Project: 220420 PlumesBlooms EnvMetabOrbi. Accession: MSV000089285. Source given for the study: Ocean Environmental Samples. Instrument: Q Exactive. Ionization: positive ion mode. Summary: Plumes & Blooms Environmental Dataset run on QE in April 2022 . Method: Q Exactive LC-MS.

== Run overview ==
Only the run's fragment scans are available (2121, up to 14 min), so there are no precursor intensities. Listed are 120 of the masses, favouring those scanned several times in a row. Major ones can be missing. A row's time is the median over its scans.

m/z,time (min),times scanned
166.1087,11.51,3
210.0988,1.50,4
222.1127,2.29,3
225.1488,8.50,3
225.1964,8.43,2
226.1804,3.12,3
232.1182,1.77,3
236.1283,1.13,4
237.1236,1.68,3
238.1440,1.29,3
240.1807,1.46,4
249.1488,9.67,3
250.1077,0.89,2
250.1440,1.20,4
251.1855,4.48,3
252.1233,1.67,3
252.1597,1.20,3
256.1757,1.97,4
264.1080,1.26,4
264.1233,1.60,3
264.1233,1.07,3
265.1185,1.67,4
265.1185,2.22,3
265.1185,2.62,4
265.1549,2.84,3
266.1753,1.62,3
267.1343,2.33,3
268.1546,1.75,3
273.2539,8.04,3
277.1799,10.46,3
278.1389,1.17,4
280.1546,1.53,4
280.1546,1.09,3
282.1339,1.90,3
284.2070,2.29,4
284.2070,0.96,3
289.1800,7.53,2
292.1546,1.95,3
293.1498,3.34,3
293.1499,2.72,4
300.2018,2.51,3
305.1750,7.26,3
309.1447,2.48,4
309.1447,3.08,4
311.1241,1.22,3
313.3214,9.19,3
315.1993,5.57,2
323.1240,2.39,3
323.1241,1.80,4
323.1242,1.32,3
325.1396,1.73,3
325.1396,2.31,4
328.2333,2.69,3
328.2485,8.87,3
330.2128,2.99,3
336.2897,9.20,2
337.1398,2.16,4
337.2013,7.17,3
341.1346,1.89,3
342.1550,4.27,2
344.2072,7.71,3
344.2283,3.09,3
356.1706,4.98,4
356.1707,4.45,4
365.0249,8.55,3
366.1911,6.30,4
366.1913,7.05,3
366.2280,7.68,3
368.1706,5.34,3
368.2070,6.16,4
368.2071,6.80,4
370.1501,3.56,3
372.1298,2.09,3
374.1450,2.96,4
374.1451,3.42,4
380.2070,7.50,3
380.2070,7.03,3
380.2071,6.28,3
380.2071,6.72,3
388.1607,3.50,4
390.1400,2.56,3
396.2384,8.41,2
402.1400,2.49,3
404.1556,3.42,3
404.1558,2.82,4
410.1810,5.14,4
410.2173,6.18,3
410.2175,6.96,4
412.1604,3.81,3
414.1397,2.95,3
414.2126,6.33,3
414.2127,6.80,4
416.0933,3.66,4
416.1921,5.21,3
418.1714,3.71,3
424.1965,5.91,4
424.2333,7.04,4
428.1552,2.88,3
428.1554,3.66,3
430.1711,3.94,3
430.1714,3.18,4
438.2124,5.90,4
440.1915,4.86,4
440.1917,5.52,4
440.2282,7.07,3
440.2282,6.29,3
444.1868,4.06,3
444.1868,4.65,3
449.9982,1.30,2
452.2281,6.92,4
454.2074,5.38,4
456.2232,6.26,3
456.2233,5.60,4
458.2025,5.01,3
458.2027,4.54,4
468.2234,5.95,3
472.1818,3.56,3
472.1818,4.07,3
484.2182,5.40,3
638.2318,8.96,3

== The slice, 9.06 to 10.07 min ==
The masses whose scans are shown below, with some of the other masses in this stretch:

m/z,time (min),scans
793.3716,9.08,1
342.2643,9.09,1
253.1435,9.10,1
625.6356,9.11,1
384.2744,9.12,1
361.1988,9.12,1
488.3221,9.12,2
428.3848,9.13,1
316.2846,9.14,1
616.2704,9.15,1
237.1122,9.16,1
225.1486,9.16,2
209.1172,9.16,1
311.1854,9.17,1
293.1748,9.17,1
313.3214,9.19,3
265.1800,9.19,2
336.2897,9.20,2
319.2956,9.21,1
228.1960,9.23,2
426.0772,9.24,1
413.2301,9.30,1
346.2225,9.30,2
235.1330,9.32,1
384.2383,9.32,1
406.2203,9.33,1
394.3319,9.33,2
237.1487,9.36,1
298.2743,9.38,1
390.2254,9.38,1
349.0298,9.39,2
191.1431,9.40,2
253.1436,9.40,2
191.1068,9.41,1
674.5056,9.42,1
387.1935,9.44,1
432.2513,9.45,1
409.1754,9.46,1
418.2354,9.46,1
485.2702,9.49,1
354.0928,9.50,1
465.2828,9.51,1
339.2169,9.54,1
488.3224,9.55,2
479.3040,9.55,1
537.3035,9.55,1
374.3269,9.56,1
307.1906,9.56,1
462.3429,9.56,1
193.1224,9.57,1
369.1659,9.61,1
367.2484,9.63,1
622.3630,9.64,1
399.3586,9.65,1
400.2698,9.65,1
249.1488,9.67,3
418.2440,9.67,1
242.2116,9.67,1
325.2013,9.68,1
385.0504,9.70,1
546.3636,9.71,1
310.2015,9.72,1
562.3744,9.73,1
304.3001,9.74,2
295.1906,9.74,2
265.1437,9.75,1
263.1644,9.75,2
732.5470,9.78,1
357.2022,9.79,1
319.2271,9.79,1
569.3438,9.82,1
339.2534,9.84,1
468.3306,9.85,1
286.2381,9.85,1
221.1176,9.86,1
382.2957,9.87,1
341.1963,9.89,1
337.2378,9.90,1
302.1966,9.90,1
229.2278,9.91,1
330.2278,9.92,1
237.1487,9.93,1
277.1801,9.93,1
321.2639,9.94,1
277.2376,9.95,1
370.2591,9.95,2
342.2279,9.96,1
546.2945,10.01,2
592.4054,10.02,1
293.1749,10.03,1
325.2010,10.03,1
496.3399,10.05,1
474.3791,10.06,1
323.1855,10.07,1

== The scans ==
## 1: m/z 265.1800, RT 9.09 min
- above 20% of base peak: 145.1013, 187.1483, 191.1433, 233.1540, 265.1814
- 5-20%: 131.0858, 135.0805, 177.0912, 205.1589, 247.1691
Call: Likely formula C16H24O3 ([M+H]+, ion C16H25O3+).
Annotated peaks: 131.0858 C10H11+ loss of C6H14O3; 135.0805 C9H11O+ loss of C7H14O2; 145.1013 C11H13+ loss of C5H12O3; 177.0912 C11H13O2+ loss of C5H12O; 187.1483 C14H19+ loss of C2H6O3; 191.1433 C13H19O+ loss of C3H6O2; 205.1589 C14H21O+ loss of C2H4O2; 233.1540 C15H21O2+ loss of CH4O; 247.1691 C16H23O2+ loss of H2O; 265.1814 precursor

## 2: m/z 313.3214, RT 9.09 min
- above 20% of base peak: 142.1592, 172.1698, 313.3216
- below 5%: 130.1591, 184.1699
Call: Ion formula C19H41N2O+; adduct and structure open. Likely class: Carboxylic acids and derivatives.
Annotated peaks: 142.1592 C9H20N+ loss of C10H21NO; 172.1698 C10H22NO+ loss of C9H19N; 313.3216 precursor

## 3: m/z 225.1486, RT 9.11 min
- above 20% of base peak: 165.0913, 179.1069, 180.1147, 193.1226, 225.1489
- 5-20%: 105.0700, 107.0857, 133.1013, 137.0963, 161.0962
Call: Ion formula C13H21O3+; adduct and structure open.
Annotated peaks: 105.0700 C8H9+ loss of C5H12O3; 107.0857 C8H11+ loss of C5H10O3; 133.1013 C10H13+ loss of C3H8O3; 137.0963 C9H13O+ loss of C4H8O2; 161.0962 C11H13O+; 165.0913 C10H13O2+ loss of C3H8O; 179.1069 C11H15O2+ loss of C2H6O; 180.1147 C11H16O2+•; 193.1226 C12H17O2+ loss of CH4O; 225.1489 precursor

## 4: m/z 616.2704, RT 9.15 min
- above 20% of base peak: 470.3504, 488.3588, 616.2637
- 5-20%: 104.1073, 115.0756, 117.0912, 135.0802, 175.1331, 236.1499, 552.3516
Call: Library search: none. No formula scored well. By mass alone: 135.0802 C9H11O+, 117.0912 C6H13O2+, 115.0756 C6H11O2+, 104.1073 C5H14NO+.

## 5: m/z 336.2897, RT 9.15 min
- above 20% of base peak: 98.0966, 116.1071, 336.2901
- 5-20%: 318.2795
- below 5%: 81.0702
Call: Likely formula C21H37NO2 ([M+H]+, ion C21H38NO2+).
Annotated peaks: 98.0966 C6H12N+; 116.1071 C6H14NO+; 318.2795 C21H36NO+ loss of H2O; 336.2901 precursor

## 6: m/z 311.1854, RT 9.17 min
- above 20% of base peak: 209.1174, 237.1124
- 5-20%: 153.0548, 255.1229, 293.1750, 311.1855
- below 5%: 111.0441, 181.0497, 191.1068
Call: Tentative composition C17H27O5+.
Annotated peaks: 153.0548 C8H9O3+ loss of C9H18O2; 181.0497 C9H9O4+ loss of C8H18O; 191.1068 C12H15O2+ loss of C5H12O3; 209.1174 C12H17O3+ loss of C5H10O2; 237.1124 C13H17O4+ loss of C4H10O; 255.1229 C13H19O5+ loss of C4H8; 293.1750 C17H25O4+ loss of H2O; 311.1855 precursor

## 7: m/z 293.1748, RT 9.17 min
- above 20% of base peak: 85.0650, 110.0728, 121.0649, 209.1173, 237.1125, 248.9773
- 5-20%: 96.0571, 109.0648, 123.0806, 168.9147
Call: Likely formula C17H24O4 ([M+H]+, ion C17H25O4+).
Annotated peaks: 85.0650 C5H9O+; 109.0648 C7H9O+ loss of C10H16O3; 121.0649 C8H9O+ loss of C9H16O3; 123.0806 C8H11O+ loss of C9H14O3; 209.1173 C12H17O3+ loss of C5H8O; 237.1125 C13H17O4+ loss of C4H8

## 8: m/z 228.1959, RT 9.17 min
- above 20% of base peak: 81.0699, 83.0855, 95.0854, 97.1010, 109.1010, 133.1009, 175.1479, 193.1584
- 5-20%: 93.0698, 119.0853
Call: Ion formula C13H26NO2+; adduct and structure open. Likely class: Fatty Acyls.
Annotated peaks: 81.0699 C6H9+ loss of C7H17NO2; 83.0855 C6H11+ loss of C7H15NO2; 93.0698 C7H9+; 95.0854 C7H11+ loss of C6H15NO2; 97.1010 C7H13+ loss of C6H13NO2; 109.1010 C8H13+ loss of C5H13NO2; 119.0853 C9H11+; 133.1009 C10H13+; 175.1479 C13H19+ loss of 2 H2O + NH3; 193.1584 C13H21O+ loss of H2O + NH3

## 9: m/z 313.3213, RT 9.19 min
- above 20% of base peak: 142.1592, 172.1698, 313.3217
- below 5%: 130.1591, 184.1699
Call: Likely formula C19H40N2O ([M+H]+, ion C19H41N2O+). Likely class: Carboxylic acids and derivatives.
Annotated peaks: 142.1592 C9H20N+ loss of C10H21NO; 172.1698 C10H22NO+ loss of C9H19N; 313.3217 precursor
Candidates for C19H40N2O [M+H]+, with the chance of each: CCCCCCCCNCCC(=O)NCCCCCCCC (in silico) 0.10; not listed 0.90

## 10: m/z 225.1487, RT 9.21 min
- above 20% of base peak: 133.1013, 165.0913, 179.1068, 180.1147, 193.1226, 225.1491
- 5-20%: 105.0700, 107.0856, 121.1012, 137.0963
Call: Ion formula C13H21O3+; adduct and structure open.
Annotated peaks: 105.0700 C8H9+ loss of C5H12O3; 107.0856 C8H11+ loss of C5H10O3; 121.1012 C9H13+ loss of C4H8O3; 133.1013 C10H13+ loss of C3H8O3; 137.0963 C9H13O+ loss of C4H8O2; 165.0913 C10H13O2+ loss of C3H8O; 179.1068 C11H15O2+ loss of C2H6O; 180.1147 C11H16O2+•; 193.1226 C12H17O2+ loss of CH4O; 225.1491 precursor

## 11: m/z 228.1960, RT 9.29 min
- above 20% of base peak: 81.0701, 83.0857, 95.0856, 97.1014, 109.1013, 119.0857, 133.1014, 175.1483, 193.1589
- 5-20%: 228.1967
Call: Ion formula C13H26NO2+; adduct and structure open. Likely class: Fatty Acyls.
Annotated peaks: 81.0701 C6H9+ loss of C7H17NO2; 83.0857 C6H11+ loss of C7H15NO2; 95.0856 C7H11+ loss of C6H15NO2; 97.1014 C7H13+ loss of C6H13NO2; 109.1013 C8H13+ loss of C5H13NO2; 119.0857 C9H11+; 133.1014 C10H13+; 175.1483 C13H19+ loss of 2 H2O + NH3; 193.1589 C13H21O+ loss of H2O + NH3; 228.1967 precursor

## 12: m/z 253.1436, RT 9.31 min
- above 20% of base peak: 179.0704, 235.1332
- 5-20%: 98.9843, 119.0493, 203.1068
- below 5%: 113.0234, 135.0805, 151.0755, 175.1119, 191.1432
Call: Likely formula C14H20O4 ([M+H]+, ion C14H21O4+).
Annotated peaks: 113.0234 C5H5O3+ loss of C9H16O; 119.0493 C8H7O+ loss of C6H14O3; 151.0755 C9H11O2+ loss of C5H10O2; 175.1119 C12H15O+ loss of C2H6O3; 179.0704 C10H11O3+ loss of C4H10O; 191.1432 C13H19O+ loss of CH2O3; 203.1068 C13H15O2+; 235.1332 C14H19O3+ loss of H2O
Candidates for C14H20O4 [M+H]+, with the chance of each: COC(=O)c1ccc(C(O)C2C(C)(C)C2(C)C)o1 0.06; CCCCCC(O)C1=CC(=O)C(OC)=C(C)C1=O 0.04; COC(=O)c1ccc(C2(O)CCCC(C)(C)C2)o1 0.04; not listed 0.86

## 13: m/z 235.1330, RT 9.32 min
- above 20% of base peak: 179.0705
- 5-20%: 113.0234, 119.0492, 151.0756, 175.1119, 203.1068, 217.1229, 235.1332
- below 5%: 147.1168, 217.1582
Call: Comes out with scan 12, and together they fit one molecule, C14H20O4, as [M+H]+ there and [M+H-H2O]+ here. So this ion is probably C14H19O3+.
Annotated peaks: 113.0234 C5H5O3+ loss of C9H14; 119.0492 C8H7O+ loss of C6H12O2; 147.1168 C11H15+ loss of C3H4O3; 151.0756 C9H11O2+ loss of C5H8O; 175.1119 C12H15O+ loss of C2H4O2; 179.0705 C10H11O3+ loss of C4H8; 203.1068 C13H15O2+ loss of CH4O; 217.1229 C14H17O2+ loss of H2O; 235.1332 precursor

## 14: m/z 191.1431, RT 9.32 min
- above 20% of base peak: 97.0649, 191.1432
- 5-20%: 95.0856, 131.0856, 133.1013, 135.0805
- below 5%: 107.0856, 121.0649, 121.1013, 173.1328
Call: Ion formula C13H19O+; adduct and structure open.
Annotated peaks: 95.0856 C7H11+ loss of C6H8O; 97.0649 C6H9O+ loss of C7H10; 107.0856 C8H11+ loss of C5H8O; 121.0649 C8H9O+ loss of C5H10; 121.1013 C9H13+ loss of C4H6O; 131.0856 C10H11+ loss of C3H8O; 133.1013 C10H13+ loss of C3H6O; 135.0805 C9H11O+ loss of C4H8; 173.1328 C13H17+ loss of H2O; 191.1432 precursor

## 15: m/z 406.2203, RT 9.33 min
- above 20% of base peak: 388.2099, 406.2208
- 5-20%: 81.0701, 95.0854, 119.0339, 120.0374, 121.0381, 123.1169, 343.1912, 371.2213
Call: Tentative composition C20H33NNaO6+.
Annotated peaks: 81.0701 C6H9+; 95.0854 C7H11+; 119.0339 C4H7O4+; 123.1169 C9H15+; 388.2099 C20H31NNaO5+ loss of H2O; 406.2208 precursor

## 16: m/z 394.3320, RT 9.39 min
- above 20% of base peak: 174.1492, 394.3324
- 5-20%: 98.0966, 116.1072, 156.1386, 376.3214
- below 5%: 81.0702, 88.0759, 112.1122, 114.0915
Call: Likely formula C24H43NO3 ([M+H]+, ion C24H44NO3+).
Annotated peaks: 81.0702 C6H9+; 88.0759 C4H10NO+; 98.0966 C6H12N+; 112.1122 C7H14N+; 114.0915 C6H12NO+; 116.1072 C6H14NO+; 156.1386 C9H18NO+; 174.1492 C9H20NO2+; 376.3214 C24H42NO2+ loss of H2O; 394.3324 precursor

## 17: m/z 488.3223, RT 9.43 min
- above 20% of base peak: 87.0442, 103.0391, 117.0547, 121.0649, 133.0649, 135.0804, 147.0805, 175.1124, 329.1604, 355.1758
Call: Likely formula C25H42O8 ([M+NH4]+, ion C25H46NO8+).
Annotated peaks: 87.0442 C4H7O2+; 103.0391 C4H7O3+; 117.0547 C5H9O3+; 121.0649 C8H9O+; 133.0649 C9H9O+; 135.0804 C9H11O+; 147.0805 C10H11O+; 175.1124 C12H15O+; 329.1604 C16H25O7+ loss of C9H21NO

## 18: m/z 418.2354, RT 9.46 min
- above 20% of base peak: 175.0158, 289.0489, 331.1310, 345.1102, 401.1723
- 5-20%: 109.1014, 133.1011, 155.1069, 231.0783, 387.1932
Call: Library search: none. No formula scored well. Mass differences fit CH5N to 387.1932. By mass alone: 155.1069 C9H15O2+, 133.1011 C10H13+, 109.1014 C8H13+.

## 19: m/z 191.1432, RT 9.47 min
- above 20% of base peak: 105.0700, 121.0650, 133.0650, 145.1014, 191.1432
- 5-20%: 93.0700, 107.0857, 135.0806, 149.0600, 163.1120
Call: Ion formula C13H19O+; adduct and structure open. This scan alone may not settle the call.
Annotated peaks: 93.0700 C7H9+ loss of C6H10O; 105.0700 C8H9+ loss of C5H10O; 107.0857 C8H11+ loss of C5H8O; 121.0650 C8H9O+ loss of C5H10; 133.0650 C9H9O+ loss of C4H10; 135.0806 C9H11O+ loss of C4H8; 145.1014 C11H13+ loss of C2H6O; 163.1120 C11H15O+ loss of C2H4; 191.1432 precursor

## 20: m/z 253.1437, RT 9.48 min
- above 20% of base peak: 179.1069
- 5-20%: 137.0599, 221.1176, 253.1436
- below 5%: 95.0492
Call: Likely formula C14H20O4 ([M+H]+, ion C14H21O4+).
Annotated peaks: 95.0492 C6H7O+ loss of C8H14O3; 137.0599 C8H9O2+ loss of C6H12O2; 179.1069 C11H15O2+ loss of C3H6O2; 221.1176 C13H17O3+ loss of CH4O; 253.1436 precursor

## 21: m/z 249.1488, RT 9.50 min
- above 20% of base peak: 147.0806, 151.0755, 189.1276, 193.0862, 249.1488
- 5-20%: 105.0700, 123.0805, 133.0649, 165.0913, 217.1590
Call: Ion formula C15H21O3+; adduct and structure open.
Annotated peaks: 105.0700 C8H9+ loss of C7H12O3; 123.0805 C8H11O+ loss of C7H10O2; 133.0649 C9H9O+ loss of C6H12O2; 147.0806 C10H11O+ loss of C5H10O2; 151.0755 C9H11O2+ loss of C6H10O; 165.0913 C10H13O2+ loss of C5H8O; 189.1276 C13H17O+ loss of C2H4O2; 193.0862 C11H13O3+ loss of C4H8; 249.1488 precursor

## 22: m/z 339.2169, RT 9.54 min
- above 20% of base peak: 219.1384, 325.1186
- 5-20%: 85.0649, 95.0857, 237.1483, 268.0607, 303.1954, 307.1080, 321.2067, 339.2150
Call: Tentative composition C19H31O5+. Some main peaks are unassigned, so the spectrum may be mixed.

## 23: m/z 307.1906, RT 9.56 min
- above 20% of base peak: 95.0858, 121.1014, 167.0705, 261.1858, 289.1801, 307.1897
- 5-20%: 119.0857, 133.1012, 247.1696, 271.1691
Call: Ion formula C18H27O4+; adduct and structure open.
Annotated peaks: 95.0858 C7H11+; 119.0857 C9H11+ loss of C9H16O4; 121.1014 C9H13+ loss of C9H14O4; 133.1012 C10H13+ loss of C8H14O4; 167.0705 C9H11O3+ loss of C9H16O; 247.1696 C16H23O2+ loss of C2H4O2; 261.1858 C17H25O2+ loss of CH2O2; 271.1691 C18H23O2+ loss of 2 H2O; 289.1801 C18H25O3+ loss of H2O; 307.1897 precursor

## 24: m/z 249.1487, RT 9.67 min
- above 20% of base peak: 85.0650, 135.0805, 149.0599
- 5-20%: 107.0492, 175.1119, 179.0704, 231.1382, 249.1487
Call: Ion formula C15H21O3+; adduct and structure open.
Annotated peaks: 85.0650 C5H9O+ loss of C10H12O2; 107.0492 C7H7O+ loss of C8H14O2; 135.0805 C9H11O+ loss of C6H10O2; 149.0599 C9H9O2+ loss of C6H12O; 175.1119 C12H15O+ loss of C3H6O2; 179.0704 C10H11O3+ loss of C5H10; 231.1382 C15H19O2+ loss of H2O; 249.1487 precursor

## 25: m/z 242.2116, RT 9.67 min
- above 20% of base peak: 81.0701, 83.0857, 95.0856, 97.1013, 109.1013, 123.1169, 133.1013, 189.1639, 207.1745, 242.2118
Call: Ion formula C14H28NO2+; adduct and structure open.
Annotated peaks: 81.0701 C6H9+ loss of C8H19NO2; 83.0857 C6H11+ loss of C8H17NO2; 95.0856 C7H11+ loss of C7H17NO2; 97.1013 C7H13+ loss of C7H15NO2; 109.1013 C8H13+ loss of C6H15NO2; 123.1169 C9H15+ loss of C5H13NO2; 133.1013 C10H13+; 189.1639 C14H21+ loss of 2 H2O + NH3; 207.1745 C14H23O+ loss of H2O + NH3; 242.2118 precursor

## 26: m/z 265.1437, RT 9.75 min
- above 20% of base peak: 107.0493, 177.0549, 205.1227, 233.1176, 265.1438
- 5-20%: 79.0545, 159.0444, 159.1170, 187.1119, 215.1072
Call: Ion formula C15H21O4+; adduct and structure open.
Annotated peaks: 79.0545 C6H7+ loss of C9H14O4; 107.0493 C7H7O+ loss of C8H14O3; 159.1170 C12H15+ loss of C3H6O4; 177.0549 C10H9O3+ loss of C5H12O; 187.1119 C13H15O+ loss of C2H6O3; 205.1227 C13H17O2+ loss of C2H4O2; 215.1072 C14H15O2+; 233.1176 C14H17O3+ loss of CH4O; 265.1438 precursor

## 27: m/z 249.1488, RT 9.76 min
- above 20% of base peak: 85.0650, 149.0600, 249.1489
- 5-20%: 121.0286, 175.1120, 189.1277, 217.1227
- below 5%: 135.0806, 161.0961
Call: Ion formula C15H21O3+; adduct and structure open.
Annotated peaks: 85.0650 C5H9O+ loss of C10H12O2; 121.0286 C7H5O2+ loss of C8H16O; 149.0600 C9H9O2+ loss of C6H12O; 175.1120 C12H15O+ loss of C3H6O2; 189.1277 C13H17O+ loss of C2H4O2; 217.1227 C14H17O2+ loss of CH4O; 249.1489 precursor

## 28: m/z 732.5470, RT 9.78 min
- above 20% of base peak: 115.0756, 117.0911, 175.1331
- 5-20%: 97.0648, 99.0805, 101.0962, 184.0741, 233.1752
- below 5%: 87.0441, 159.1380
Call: [M+NH4]+ of C36H74O13, probably PPG (12), CC(O)COC(C)COC(C)COC(C)COC(C)COC(C)COC(C)COC(C)COC(C)COC(C)COC(C)COC(C)CO. Likely class: Organooxygen compounds.
Annotated peaks: 97.0648 C6H9O+; 99.0805 C6H11O+; 101.0962 C6H13O+; 115.0756 C6H11O2+; 117.0911 C6H13O2+; 175.1331 C9H19O3+; 233.1752 C12H25O4+
Candidates for C36H74O13 [M+NH4]+, with the chance of each: PPG (12), CC(O)COC(C)COC(C)COC(C)COC(C)COC(C)COC(C)COC(C)COC(C)COC(C)COC(C)COC(C)CO 0.88; not listed 0.12

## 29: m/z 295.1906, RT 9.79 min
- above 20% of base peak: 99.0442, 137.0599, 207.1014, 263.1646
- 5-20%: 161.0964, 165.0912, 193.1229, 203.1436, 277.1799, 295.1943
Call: Likely formula C17H26O4 ([M+H]+, ion C17H27O4+).
Annotated peaks: 99.0442 C5H7O2+ loss of C12H20O2; 137.0599 C8H9O2+ loss of C9H18O2; 161.0964 C11H13O+ loss of C6H14O3; 165.0912 C10H13O2+ loss of C7H14O2; 193.1229 C12H17O2+ loss of C5H10O2; 203.1436 C14H19O+ loss of C3H8O3; 207.1014 C12H15O3+ loss of C5H12O; 263.1646 C16H23O3+ loss of CH4O; 277.1799 C17H25O3+ loss of H2O; 295.1943 precursor

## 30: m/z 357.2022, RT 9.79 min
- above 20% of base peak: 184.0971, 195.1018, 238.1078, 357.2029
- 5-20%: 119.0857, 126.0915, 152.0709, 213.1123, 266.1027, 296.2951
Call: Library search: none. Tentative formulas, best first: C17H29N2O6+ 0.49. By mass alone: 152.0709 C8H10NO2+, 126.0915 C7H12NO+, 119.0857 C9H11+.

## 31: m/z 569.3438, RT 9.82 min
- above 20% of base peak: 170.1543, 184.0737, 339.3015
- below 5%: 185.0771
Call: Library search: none. Tentative formulas, best first: C29H49N2O9+ 0.76. Assuming C29H49N2O9+: peaks explained: 339.3015 C20H39N2O2+, 170.1543 C10H20NO+.

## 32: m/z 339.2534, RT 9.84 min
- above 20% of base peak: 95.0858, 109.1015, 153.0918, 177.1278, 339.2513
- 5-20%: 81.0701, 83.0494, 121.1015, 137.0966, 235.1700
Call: Likely formula C20H34O4 ([M+H]+, ion C20H35O4+).
Annotated peaks: 81.0701 C6H9+; 83.0494 C5H7O+; 95.0858 C7H11+; 109.1015 C8H13+; 121.1015 C9H13+; 137.0966 C9H13O+; 153.0918 C9H13O2+ loss of C11H22O2; 177.1278 C12H17O+ loss of C8H18O3; 235.1700 C15H23O2+ loss of C5H12O2; 339.2513 precursor

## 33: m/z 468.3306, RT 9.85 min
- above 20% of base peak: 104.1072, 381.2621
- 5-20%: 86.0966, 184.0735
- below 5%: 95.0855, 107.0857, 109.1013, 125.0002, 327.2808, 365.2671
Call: Tentative composition C26H46NO6+. The call may need more than this one scan.

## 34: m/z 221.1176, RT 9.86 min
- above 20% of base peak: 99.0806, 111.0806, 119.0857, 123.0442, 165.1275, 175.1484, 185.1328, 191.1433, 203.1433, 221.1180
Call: Ion formula C13H17O3+; adduct and structure open. Possibly formed in the source.
Annotated peaks: 99.0806 C6H11O+ loss of C7H6O2; 111.0806 C7H11O+ loss of C6H6O2; 119.0857 C9H11+ loss of C4H6O3; 123.0442 C7H7O2+ loss of C6H10O; 165.1275 C11H17O+ loss of C2O2; 221.1180 precursor

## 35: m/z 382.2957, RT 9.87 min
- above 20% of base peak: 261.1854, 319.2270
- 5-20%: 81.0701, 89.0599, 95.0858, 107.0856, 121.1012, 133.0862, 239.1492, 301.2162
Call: Likely formula C22H36O4 ([M+NH4]+, ion C22H40NO4+).
Annotated peaks: 81.0701 C6H9+; 95.0858 C7H11+; 107.0856 C8H11+; 121.1012 C9H13+; 301.2162 C20H29O2+; 319.2270 C20H31O3+

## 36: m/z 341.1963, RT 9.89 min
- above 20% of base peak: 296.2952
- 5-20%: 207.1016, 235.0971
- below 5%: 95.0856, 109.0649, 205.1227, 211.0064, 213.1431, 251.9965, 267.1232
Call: Ion formula C18H29O6+; adduct and structure open. This scan alone may not settle the call. Some main peaks are unassigned, so the spectrum may be mixed.

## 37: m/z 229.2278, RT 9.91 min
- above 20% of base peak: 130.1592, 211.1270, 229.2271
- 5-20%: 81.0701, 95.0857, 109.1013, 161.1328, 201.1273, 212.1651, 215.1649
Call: Likely formula C13H28N2O ([M+H]+, ion C13H29N2O+). This scan alone may not settle the call.
Annotated peaks: 81.0701 C6H9+; 95.0857 C7H11+; 109.1013 C8H13+; 130.1592 C8H20N+ loss of C5H9NO; 229.2271 precursor
Candidates for C13H28N2O [M+H]+, with the chance of each: 1,1,3-tributylurea, CCCCNC(=O)N(CCCC)CCCC 0.20; not listed 0.80

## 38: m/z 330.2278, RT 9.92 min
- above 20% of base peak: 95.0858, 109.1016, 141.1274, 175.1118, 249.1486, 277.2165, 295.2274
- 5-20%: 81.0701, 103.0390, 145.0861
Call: Likely formula C17H28O5 ([M+NH4]+, ion C17H32NO5+). This scan alone may not settle the call.
Annotated peaks: 81.0701 C6H9+; 95.0858 C7H11+; 103.0390 C4H7O3+; 109.1016 C8H13+; 141.1274 C9H17O+ loss of C8H15NO4; 145.0861 C7H13O3+ loss of C10H19NO2; 175.1118 C12H15O+; 249.1486 C15H21O3+

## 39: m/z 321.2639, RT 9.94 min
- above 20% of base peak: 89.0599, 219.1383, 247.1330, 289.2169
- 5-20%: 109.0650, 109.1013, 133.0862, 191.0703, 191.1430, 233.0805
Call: Ion formula C17H37O5+; adduct and structure open. This scan alone may not settle the call. Some main peaks are unassigned, so the spectrum may be mixed.

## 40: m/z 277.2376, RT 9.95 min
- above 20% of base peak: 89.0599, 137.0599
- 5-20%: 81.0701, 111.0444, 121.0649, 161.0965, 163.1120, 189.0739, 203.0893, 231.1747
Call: Likely formula C15H32O4 ([M+H]+, ion C15H33O4+).

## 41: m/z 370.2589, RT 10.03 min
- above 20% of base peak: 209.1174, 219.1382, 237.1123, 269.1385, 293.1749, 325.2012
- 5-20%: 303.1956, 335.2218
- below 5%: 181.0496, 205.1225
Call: Likely formula C20H32O5 ([M+NH4]+, ion C20H36NO5+). Some main peaks are unassigned, so the spectrum may be mixed.

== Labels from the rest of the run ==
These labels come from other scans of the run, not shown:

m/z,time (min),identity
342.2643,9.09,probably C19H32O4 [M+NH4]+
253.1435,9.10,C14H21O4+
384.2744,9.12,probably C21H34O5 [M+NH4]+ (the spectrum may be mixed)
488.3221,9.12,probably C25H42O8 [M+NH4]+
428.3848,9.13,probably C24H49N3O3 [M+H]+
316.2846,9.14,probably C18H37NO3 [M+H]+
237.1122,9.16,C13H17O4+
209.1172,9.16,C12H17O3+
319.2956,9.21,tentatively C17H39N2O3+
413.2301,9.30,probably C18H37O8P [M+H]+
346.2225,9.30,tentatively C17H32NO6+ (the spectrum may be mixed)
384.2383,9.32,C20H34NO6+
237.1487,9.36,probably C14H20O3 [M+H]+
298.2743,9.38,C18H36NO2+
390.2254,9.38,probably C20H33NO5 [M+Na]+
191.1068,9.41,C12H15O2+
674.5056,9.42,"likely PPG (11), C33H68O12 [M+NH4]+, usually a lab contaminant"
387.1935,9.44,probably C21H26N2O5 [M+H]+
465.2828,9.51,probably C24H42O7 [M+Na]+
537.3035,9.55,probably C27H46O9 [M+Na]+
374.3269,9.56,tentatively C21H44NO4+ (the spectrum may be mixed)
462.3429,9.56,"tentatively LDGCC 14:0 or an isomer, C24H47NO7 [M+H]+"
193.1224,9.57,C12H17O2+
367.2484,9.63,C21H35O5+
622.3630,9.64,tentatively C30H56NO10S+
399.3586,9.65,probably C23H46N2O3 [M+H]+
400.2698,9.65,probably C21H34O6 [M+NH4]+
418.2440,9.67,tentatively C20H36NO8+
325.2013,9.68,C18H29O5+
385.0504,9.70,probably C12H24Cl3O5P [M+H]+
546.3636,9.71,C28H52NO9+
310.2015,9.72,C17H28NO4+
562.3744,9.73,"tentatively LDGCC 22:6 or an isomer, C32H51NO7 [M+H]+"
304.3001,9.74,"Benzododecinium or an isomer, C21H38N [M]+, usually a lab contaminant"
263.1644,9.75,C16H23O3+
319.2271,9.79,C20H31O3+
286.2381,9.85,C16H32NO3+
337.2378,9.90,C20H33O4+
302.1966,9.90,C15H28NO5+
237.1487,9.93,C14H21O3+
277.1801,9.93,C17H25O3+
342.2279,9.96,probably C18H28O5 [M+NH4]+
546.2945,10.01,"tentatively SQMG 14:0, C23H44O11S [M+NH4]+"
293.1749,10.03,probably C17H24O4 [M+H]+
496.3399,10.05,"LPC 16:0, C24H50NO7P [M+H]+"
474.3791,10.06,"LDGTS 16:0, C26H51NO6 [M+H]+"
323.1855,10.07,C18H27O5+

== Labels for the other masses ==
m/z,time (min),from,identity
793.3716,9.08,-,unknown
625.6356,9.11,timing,probably [2M+H]+ of the molecule that gives 313.3214 (C19H40N2O)
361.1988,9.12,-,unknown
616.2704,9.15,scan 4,unknown
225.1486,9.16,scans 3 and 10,C13H21O3+
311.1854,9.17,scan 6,tentatively C17H27O5+
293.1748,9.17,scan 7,probably C17H24O4 [M+H]+
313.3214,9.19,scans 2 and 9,probably C19H40N2O [M+H]+
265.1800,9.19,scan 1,probably C16H24O3 [M+H]+
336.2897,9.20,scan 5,probably C21H37NO2 [M+H]+
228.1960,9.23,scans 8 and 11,C13H26NO2+
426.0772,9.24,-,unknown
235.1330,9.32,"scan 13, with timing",probably [M+H-H2O]+ of the molecule that gives 253.1436 (C14H20O4)
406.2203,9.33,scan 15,tentatively C20H33NNaO6+
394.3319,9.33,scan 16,probably C24H43NO3 [M+H]+
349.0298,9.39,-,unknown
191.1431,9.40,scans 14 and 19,C13H19O+
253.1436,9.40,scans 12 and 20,probably C14H20O4 [M+H]+
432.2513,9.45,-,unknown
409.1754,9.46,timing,probably [M+Na]+ of the molecule that gives 387.1935 (C21H26N2O5)
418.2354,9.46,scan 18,unknown
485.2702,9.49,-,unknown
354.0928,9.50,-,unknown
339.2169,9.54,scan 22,tentatively C19H31O5+ (the spectrum may be mixed)
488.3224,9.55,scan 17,probably C25H42O8 [M+NH4]+
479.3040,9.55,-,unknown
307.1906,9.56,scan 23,C18H27O4+
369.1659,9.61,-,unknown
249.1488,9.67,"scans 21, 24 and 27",C15H21O3+
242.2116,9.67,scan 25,C14H28NO2+
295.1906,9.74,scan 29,probably C17H26O4 [M+H]+
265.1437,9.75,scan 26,C15H21O4+
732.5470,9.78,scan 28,"likely PPG (12), C36H74O13 [M+NH4]+, usually a lab contaminant"
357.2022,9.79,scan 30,unknown
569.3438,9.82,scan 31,unknown
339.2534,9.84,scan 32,probably C20H34O4 [M+H]+
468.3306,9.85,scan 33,tentatively C26H46NO6+
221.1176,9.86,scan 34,C13H17O3+
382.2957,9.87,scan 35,probably C22H36O4 [M+NH4]+
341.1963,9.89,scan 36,probably C18H29O6+ (the spectrum may be mixed)
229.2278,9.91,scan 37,probably C13H28N2O [M+H]+
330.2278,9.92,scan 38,probably C17H28O5 [M+NH4]+
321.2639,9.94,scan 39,probably C17H37O5+ (the spectrum may be mixed)
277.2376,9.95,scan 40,probably C15H32O4 [M+H]+
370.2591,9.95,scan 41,probably C20H32O5 [M+NH4]+ (the spectrum may be mixed)
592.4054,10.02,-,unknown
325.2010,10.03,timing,probably [M+H]+ of the molecule that gives 342.2279 (C18H28O5)

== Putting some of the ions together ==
- At 9.19 min, 2 masses probably come from one molecule, C19H40N2O: 313.3214 [M+H]+ and 625.6356 [2M+H]+.
- At 9.40 min, 2 masses probably come from one molecule, C14H20O4: 253.1436 [M+H]+ and 235.1330 [M+H-H2O]+.
- At 9.44 min, 2 masses probably come from one molecule, C21H26N2O5: 387.1935 [M+H]+ and 409.1754 [M+Na]+.
- At 9.96 min, 2 masses probably come from one molecule, C18H28O5: 342.2279 [M+NH4]+ and 325.2010 [M+H]+.